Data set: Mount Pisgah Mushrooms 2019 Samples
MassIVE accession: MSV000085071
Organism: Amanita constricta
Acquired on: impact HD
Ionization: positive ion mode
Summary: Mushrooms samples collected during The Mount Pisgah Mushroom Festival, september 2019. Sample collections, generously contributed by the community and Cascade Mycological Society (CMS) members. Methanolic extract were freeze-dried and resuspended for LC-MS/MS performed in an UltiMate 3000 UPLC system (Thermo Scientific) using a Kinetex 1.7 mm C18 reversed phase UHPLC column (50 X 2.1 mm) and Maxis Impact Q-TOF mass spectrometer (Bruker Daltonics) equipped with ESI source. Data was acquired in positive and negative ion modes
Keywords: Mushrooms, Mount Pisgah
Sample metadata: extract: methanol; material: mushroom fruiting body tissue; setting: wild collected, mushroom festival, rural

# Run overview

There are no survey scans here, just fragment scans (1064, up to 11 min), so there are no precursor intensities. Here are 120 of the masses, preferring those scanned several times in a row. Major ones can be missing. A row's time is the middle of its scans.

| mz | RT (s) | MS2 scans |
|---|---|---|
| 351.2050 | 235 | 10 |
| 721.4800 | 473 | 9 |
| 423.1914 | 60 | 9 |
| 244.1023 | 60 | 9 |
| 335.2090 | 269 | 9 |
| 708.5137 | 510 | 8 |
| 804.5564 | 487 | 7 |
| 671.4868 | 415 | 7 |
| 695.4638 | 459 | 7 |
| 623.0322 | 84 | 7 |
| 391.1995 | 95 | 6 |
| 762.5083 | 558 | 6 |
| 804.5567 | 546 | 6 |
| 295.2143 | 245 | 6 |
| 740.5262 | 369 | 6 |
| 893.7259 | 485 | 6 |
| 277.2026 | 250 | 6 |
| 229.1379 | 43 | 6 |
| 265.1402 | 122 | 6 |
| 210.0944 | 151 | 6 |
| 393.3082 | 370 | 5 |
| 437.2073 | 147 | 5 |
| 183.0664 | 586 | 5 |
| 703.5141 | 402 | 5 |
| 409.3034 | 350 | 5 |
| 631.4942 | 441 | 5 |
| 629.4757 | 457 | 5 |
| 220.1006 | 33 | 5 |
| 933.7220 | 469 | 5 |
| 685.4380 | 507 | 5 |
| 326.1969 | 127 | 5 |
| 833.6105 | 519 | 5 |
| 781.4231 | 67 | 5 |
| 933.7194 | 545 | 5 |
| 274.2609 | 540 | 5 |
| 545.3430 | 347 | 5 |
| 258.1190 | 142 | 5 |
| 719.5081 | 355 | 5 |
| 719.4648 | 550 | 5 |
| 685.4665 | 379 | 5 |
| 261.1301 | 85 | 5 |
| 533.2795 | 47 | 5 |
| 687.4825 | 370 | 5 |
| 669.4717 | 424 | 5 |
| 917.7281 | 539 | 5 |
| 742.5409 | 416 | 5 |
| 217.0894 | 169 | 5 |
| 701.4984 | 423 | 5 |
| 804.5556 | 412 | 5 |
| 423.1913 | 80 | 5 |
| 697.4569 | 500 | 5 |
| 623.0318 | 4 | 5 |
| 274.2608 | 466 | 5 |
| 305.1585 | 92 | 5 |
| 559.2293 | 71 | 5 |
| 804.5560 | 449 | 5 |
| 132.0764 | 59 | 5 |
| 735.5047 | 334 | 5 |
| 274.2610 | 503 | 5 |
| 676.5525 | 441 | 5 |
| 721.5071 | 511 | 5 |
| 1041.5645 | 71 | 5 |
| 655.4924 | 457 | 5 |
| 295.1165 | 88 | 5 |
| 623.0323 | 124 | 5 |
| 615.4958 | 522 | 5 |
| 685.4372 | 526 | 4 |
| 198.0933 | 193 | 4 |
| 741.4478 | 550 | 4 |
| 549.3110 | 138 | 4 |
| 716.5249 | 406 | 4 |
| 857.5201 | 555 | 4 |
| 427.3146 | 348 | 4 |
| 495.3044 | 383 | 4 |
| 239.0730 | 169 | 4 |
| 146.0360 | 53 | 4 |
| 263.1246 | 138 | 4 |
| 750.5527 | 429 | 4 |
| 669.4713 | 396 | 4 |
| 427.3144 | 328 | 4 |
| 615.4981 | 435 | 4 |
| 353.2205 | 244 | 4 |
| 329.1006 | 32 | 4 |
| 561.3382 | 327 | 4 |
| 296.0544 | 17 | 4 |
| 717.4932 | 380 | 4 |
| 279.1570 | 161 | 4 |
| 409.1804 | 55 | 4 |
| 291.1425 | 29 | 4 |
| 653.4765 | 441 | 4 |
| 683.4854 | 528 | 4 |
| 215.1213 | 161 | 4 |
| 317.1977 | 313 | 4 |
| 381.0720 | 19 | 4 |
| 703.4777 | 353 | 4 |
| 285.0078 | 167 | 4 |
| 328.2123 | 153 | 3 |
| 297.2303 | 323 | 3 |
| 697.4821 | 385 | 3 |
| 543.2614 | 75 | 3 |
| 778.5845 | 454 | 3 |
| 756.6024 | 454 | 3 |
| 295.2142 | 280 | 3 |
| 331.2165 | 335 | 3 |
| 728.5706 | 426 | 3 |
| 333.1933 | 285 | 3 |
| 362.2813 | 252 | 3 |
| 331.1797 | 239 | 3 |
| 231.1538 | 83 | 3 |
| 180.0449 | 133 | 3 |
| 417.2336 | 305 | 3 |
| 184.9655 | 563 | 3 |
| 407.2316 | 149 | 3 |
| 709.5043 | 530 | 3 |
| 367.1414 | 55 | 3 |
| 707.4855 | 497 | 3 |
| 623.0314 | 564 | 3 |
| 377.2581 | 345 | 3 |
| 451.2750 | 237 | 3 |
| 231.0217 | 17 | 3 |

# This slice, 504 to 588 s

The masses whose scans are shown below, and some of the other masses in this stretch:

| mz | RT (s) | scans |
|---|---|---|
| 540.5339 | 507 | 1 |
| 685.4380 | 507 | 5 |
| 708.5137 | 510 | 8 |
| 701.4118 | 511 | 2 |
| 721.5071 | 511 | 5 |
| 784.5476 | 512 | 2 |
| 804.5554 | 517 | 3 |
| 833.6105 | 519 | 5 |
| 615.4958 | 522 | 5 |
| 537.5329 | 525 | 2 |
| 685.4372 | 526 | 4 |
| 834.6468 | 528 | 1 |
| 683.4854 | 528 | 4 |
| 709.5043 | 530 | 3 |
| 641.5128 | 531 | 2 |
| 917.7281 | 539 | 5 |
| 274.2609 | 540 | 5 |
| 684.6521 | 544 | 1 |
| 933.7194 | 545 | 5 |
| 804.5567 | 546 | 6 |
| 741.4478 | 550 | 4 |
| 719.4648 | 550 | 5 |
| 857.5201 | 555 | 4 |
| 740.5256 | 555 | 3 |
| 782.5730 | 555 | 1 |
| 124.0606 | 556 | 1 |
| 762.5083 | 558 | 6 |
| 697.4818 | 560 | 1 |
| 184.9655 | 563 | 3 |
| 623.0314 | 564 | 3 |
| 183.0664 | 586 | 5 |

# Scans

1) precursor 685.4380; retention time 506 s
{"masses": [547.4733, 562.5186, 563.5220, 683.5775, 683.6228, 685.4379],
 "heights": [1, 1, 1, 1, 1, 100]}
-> Best ion formula, uncertain: C42H63NaO4P+. This ion alone may not settle the call.

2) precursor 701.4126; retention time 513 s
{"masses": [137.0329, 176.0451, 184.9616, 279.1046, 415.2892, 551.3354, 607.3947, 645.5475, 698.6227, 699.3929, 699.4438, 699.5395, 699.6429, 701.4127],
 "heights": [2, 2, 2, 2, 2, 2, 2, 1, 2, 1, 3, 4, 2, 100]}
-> Best ion formula, uncertain: C42H63KO4P+. This ion alone may not settle the call.

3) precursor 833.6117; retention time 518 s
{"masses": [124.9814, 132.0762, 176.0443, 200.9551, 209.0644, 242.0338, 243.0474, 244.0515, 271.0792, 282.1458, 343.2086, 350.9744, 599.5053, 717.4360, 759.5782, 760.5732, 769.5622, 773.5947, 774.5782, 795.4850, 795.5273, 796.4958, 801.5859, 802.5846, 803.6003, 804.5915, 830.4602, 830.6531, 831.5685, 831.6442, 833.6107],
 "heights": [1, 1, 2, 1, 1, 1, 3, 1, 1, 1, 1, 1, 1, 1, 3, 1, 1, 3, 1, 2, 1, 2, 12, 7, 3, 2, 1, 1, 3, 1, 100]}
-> Best ion formula, uncertain: C47H86NaO10+.
Peak formulas, by exact mass: m/z 833.6107 C47H86NaO10+ precursor; m/z 803.6003 C46H84NaO9+ loss of CH2O; m/z 801.5859 C46H82NaO9+ loss of CH4O; m/z 773.5947 C47H81O8+; m/z 599.5053 C39H67O4+; m/z 343.2086 C16H32NaO6+; m/z 271.0792 C10H16NaO7+; m/z 243.0474 C8H12NaO7+; m/z 176.0443 C8H9NaO3+•
Possible structures for C47H86O10 [M+Na]+ (probability): CCCCCCCCC=CCCCCCCCC(=O)OCC1OC(OC)C(OC(=O)CCCCCCCC=CCCCCCCCC)C(OCCO)C1OCCO 0.13; other 0.87

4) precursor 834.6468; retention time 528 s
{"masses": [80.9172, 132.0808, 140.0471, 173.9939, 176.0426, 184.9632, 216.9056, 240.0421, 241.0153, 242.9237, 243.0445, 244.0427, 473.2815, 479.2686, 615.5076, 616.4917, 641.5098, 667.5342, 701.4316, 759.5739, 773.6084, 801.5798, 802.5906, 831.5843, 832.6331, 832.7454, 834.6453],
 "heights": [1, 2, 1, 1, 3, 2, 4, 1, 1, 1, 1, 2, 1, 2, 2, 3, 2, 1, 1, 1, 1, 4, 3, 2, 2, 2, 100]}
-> Best ion formula, uncertain: C47H89NNaO9+. This ion alone may not settle the call.

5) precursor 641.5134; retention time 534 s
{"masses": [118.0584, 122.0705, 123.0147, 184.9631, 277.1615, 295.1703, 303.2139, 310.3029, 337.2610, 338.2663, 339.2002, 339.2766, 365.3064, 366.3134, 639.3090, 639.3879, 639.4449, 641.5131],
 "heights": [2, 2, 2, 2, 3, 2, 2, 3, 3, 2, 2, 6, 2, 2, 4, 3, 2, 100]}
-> Best ion formula, uncertain: C39H70NaO5+. A better scan would help confirm this.

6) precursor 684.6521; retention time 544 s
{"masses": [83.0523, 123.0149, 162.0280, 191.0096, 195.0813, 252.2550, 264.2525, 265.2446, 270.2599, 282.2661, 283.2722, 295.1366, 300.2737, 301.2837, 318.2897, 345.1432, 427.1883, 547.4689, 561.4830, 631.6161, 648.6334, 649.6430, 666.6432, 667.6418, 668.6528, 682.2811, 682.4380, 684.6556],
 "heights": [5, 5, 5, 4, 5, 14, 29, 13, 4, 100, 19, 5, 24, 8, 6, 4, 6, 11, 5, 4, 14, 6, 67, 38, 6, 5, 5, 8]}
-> Best ion formula, uncertain: C42H86NO5+. A better scan would help confirm this. Some main peaks are unassigned, so the spectrum may be mixed.

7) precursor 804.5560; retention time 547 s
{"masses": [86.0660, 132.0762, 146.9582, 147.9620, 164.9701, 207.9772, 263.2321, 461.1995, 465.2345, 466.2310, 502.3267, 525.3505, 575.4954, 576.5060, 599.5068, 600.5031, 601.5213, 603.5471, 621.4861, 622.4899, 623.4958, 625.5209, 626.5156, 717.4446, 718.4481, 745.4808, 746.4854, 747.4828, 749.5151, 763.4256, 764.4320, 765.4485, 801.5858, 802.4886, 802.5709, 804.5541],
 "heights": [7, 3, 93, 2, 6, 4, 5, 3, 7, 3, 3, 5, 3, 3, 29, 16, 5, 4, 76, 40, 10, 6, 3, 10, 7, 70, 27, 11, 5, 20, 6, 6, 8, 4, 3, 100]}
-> Best ion formula, uncertain: C44H80NNaO8P+. A better scan would help confirm this.
Peak formulas, by exact mass: m/z 804.5541 C44H80NNaO8P+ precursor; m/z 749.5151 C43H74O8P+; m/z 745.4808 C41H71NaO8P+ loss of C3H9N; m/z 717.4446 C39H67NaO8P+ loss of C5H13N; m/z 625.5209 C41H69O4+; m/z 207.9772 C6H4NNaO4P+

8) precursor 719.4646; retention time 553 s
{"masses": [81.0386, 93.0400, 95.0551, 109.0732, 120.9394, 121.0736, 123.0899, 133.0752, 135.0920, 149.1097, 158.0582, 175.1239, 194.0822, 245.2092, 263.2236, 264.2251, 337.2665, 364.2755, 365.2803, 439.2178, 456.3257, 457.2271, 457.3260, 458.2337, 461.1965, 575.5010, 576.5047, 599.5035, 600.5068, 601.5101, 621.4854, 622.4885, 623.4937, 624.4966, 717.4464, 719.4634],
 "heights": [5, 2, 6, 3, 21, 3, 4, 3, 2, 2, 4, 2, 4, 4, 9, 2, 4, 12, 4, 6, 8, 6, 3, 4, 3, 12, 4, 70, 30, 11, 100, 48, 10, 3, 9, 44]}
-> Tentatively the lipid PA 36:4 (C39H69O8P, [M+Na]+).
Peak formulas, by exact mass: m/z 719.4634 C39H69NaO8P+ precursor; m/z 621.4854 C39H66NaO4+ loss of H3PO4; m/z 599.5035 C37H68NaO4+

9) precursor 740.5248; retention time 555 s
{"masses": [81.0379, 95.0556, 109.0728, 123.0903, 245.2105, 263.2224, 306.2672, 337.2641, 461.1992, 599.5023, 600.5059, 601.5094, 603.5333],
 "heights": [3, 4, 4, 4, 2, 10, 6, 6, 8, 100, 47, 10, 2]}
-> Fragments are those of a phosphatidylethanolamine. Mass fits PE 36:4, C41H74NO8P, as [M+H]+. Only the total of carbons and double bonds is known.
Peak formulas, by exact mass: m/z 599.5023 C39H67O4+; m/z 263.2224 C14H31O4+

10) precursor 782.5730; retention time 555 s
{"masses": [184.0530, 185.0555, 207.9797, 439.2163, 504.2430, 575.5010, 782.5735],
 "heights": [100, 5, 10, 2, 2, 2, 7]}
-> Tentatively the lipid PC 36:4 (C44H80NO8P, [M+H]+). This ion alone may not settle the call.

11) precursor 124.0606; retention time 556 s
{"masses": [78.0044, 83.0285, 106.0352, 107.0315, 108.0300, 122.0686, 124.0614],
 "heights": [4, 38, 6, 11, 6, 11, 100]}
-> Best ion formula, uncertain: C3H10NO4+. A better scan would help confirm this.

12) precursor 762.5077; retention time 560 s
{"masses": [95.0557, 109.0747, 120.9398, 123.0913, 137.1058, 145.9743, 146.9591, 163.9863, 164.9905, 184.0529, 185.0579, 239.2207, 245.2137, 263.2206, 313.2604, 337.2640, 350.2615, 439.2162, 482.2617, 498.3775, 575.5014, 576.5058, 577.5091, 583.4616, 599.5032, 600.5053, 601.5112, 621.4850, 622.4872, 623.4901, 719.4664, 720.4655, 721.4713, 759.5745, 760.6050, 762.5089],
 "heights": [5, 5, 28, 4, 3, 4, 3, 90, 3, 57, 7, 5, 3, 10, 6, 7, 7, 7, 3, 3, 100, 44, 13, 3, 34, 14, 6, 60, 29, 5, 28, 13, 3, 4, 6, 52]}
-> Elutes with scan 9, and the two masses fit one molecule, C41H74NO8P, as [M+H]+ there and [M+Na]+ here. Likely the lipid PE 36:4 (C41H74NO8P, [M+Na]+). This ion alone may not settle the call.
Peak formulas, by exact mass: m/z 762.5089 C41H74NNaO8P+ precursor; m/z 621.4850 C39H66NaO4+; m/z 263.2206 C14H31O4+

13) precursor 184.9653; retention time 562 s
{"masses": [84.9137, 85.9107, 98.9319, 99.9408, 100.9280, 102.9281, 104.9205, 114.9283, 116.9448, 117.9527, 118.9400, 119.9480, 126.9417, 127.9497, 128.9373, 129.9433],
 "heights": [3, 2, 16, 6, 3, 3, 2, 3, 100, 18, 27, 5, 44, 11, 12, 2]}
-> Likely inorganic or metal-containing ion.

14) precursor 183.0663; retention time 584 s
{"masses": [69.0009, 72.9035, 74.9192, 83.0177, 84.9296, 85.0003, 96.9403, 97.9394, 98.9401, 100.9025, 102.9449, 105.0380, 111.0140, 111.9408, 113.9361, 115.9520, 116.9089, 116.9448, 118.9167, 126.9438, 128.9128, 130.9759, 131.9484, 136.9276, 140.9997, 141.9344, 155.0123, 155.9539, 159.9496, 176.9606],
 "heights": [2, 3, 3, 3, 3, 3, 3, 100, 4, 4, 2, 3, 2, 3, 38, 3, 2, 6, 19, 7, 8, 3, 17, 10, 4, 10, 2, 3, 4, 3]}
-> Likely inorganic or metal-containing ion.

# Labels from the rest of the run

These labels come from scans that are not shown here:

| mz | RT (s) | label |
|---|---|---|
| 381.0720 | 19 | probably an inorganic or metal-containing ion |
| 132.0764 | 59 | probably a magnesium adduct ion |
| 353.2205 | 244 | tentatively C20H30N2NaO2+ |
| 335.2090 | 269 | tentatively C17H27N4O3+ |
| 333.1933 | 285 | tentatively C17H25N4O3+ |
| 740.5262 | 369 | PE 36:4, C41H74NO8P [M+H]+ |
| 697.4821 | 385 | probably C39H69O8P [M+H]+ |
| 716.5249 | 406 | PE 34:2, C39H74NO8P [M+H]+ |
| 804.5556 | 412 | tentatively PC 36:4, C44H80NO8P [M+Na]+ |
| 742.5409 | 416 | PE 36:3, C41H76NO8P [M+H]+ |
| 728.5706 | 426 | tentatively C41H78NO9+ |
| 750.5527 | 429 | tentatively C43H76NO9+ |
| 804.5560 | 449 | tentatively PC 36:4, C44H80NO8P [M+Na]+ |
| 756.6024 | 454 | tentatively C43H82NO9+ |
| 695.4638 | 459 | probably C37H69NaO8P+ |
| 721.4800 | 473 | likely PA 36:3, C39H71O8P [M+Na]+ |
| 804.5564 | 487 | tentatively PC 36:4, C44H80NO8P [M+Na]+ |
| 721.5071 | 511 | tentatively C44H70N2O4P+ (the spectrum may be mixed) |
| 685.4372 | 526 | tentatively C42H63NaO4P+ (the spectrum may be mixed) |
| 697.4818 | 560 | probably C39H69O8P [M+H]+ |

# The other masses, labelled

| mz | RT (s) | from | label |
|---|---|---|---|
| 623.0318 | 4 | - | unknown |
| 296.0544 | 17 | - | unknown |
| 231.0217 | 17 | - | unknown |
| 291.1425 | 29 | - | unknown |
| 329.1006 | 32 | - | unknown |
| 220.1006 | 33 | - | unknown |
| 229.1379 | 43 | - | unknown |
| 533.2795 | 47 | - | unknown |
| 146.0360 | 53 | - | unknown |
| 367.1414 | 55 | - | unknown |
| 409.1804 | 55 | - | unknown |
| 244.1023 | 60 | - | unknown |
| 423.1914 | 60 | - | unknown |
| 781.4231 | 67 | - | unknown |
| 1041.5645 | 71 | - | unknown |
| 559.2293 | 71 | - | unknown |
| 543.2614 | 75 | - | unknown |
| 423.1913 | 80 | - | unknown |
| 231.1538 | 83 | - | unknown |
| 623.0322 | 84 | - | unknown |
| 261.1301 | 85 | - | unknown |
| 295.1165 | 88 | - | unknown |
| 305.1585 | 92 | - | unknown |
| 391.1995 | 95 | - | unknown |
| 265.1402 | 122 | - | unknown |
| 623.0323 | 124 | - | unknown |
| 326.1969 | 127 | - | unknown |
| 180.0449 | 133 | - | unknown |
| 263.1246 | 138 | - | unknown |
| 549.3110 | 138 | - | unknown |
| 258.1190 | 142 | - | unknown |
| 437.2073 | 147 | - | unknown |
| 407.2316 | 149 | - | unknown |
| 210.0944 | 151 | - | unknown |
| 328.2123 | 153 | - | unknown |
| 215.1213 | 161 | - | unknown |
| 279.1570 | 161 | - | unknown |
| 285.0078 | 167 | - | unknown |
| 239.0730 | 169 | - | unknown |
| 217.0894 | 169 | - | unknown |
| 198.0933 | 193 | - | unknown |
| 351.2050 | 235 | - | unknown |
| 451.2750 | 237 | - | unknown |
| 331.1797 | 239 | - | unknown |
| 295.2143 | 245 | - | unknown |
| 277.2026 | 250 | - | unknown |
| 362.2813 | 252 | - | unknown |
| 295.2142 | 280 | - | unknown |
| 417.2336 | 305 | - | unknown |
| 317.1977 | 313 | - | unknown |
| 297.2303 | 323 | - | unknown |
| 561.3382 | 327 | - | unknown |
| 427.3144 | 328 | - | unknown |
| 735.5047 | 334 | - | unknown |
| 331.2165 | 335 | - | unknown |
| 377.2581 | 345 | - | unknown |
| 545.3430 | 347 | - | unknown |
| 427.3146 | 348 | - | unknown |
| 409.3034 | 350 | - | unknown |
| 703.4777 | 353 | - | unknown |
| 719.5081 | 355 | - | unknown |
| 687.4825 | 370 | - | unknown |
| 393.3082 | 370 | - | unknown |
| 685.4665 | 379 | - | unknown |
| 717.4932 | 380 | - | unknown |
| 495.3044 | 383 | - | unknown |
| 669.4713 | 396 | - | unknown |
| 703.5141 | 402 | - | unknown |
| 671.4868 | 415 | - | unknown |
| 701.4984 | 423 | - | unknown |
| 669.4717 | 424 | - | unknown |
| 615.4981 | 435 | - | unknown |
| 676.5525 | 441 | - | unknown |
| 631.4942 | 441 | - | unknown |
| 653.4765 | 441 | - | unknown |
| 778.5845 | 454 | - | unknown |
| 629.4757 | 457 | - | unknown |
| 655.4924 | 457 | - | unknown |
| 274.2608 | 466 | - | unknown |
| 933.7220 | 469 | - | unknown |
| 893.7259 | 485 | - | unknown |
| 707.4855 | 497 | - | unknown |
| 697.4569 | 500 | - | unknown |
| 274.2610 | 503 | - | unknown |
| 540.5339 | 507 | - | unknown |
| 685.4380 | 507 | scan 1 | tentatively C42H63NaO4P+ |
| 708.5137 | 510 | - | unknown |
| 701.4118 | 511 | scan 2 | tentatively C42H63KO4P+ |
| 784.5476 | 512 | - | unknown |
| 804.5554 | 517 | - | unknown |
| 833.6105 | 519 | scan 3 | tentatively C47H86NaO10+ |
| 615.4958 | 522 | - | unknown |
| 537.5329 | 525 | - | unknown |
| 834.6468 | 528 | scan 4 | tentatively C47H89NNaO9+ |
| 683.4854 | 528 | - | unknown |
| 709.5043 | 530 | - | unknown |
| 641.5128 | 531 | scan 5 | tentatively C39H70NaO5+ |
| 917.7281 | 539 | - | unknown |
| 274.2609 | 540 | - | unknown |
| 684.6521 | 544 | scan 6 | tentatively C42H86NO5+ (the spectrum may be mixed) |
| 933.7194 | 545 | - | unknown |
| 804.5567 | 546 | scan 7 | tentatively C44H80NNaO8P+ |
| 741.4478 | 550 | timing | probably [M+2Na-H]+ of the molecule that gives 719.4648 (tentatively PA 36:4) |
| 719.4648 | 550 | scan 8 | tentatively PA 36:4, C39H69O8P [M+Na]+ |
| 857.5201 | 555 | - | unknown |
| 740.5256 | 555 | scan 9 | PE 36:4, C41H74NO8P [M+H]+ |
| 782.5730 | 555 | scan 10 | tentatively PC 36:4, C44H80NO8P [M+H]+ |
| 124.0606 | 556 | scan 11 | tentatively C3H10NO4+ |
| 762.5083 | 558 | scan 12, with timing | probably [M+Na]+ of the molecule that gives 740.5256 (PE 36:4) |
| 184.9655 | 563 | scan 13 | probably an inorganic or metal-containing ion |
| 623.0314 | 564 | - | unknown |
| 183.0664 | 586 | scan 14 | probably an inorganic or metal-containing ion |

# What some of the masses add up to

- At 550 s, 2 masses probably come from one molecule, tentatively PA 36:4 (C39H69O8P): 719.4648 [M+Na]+ and 741.4478 [M+2Na-H]+.
- At 555 s, 2 masses probably come from one molecule, PE 36:4 (C41H74NO8P): 740.5256 [M+H]+ and 762.5083 [M+Na]+.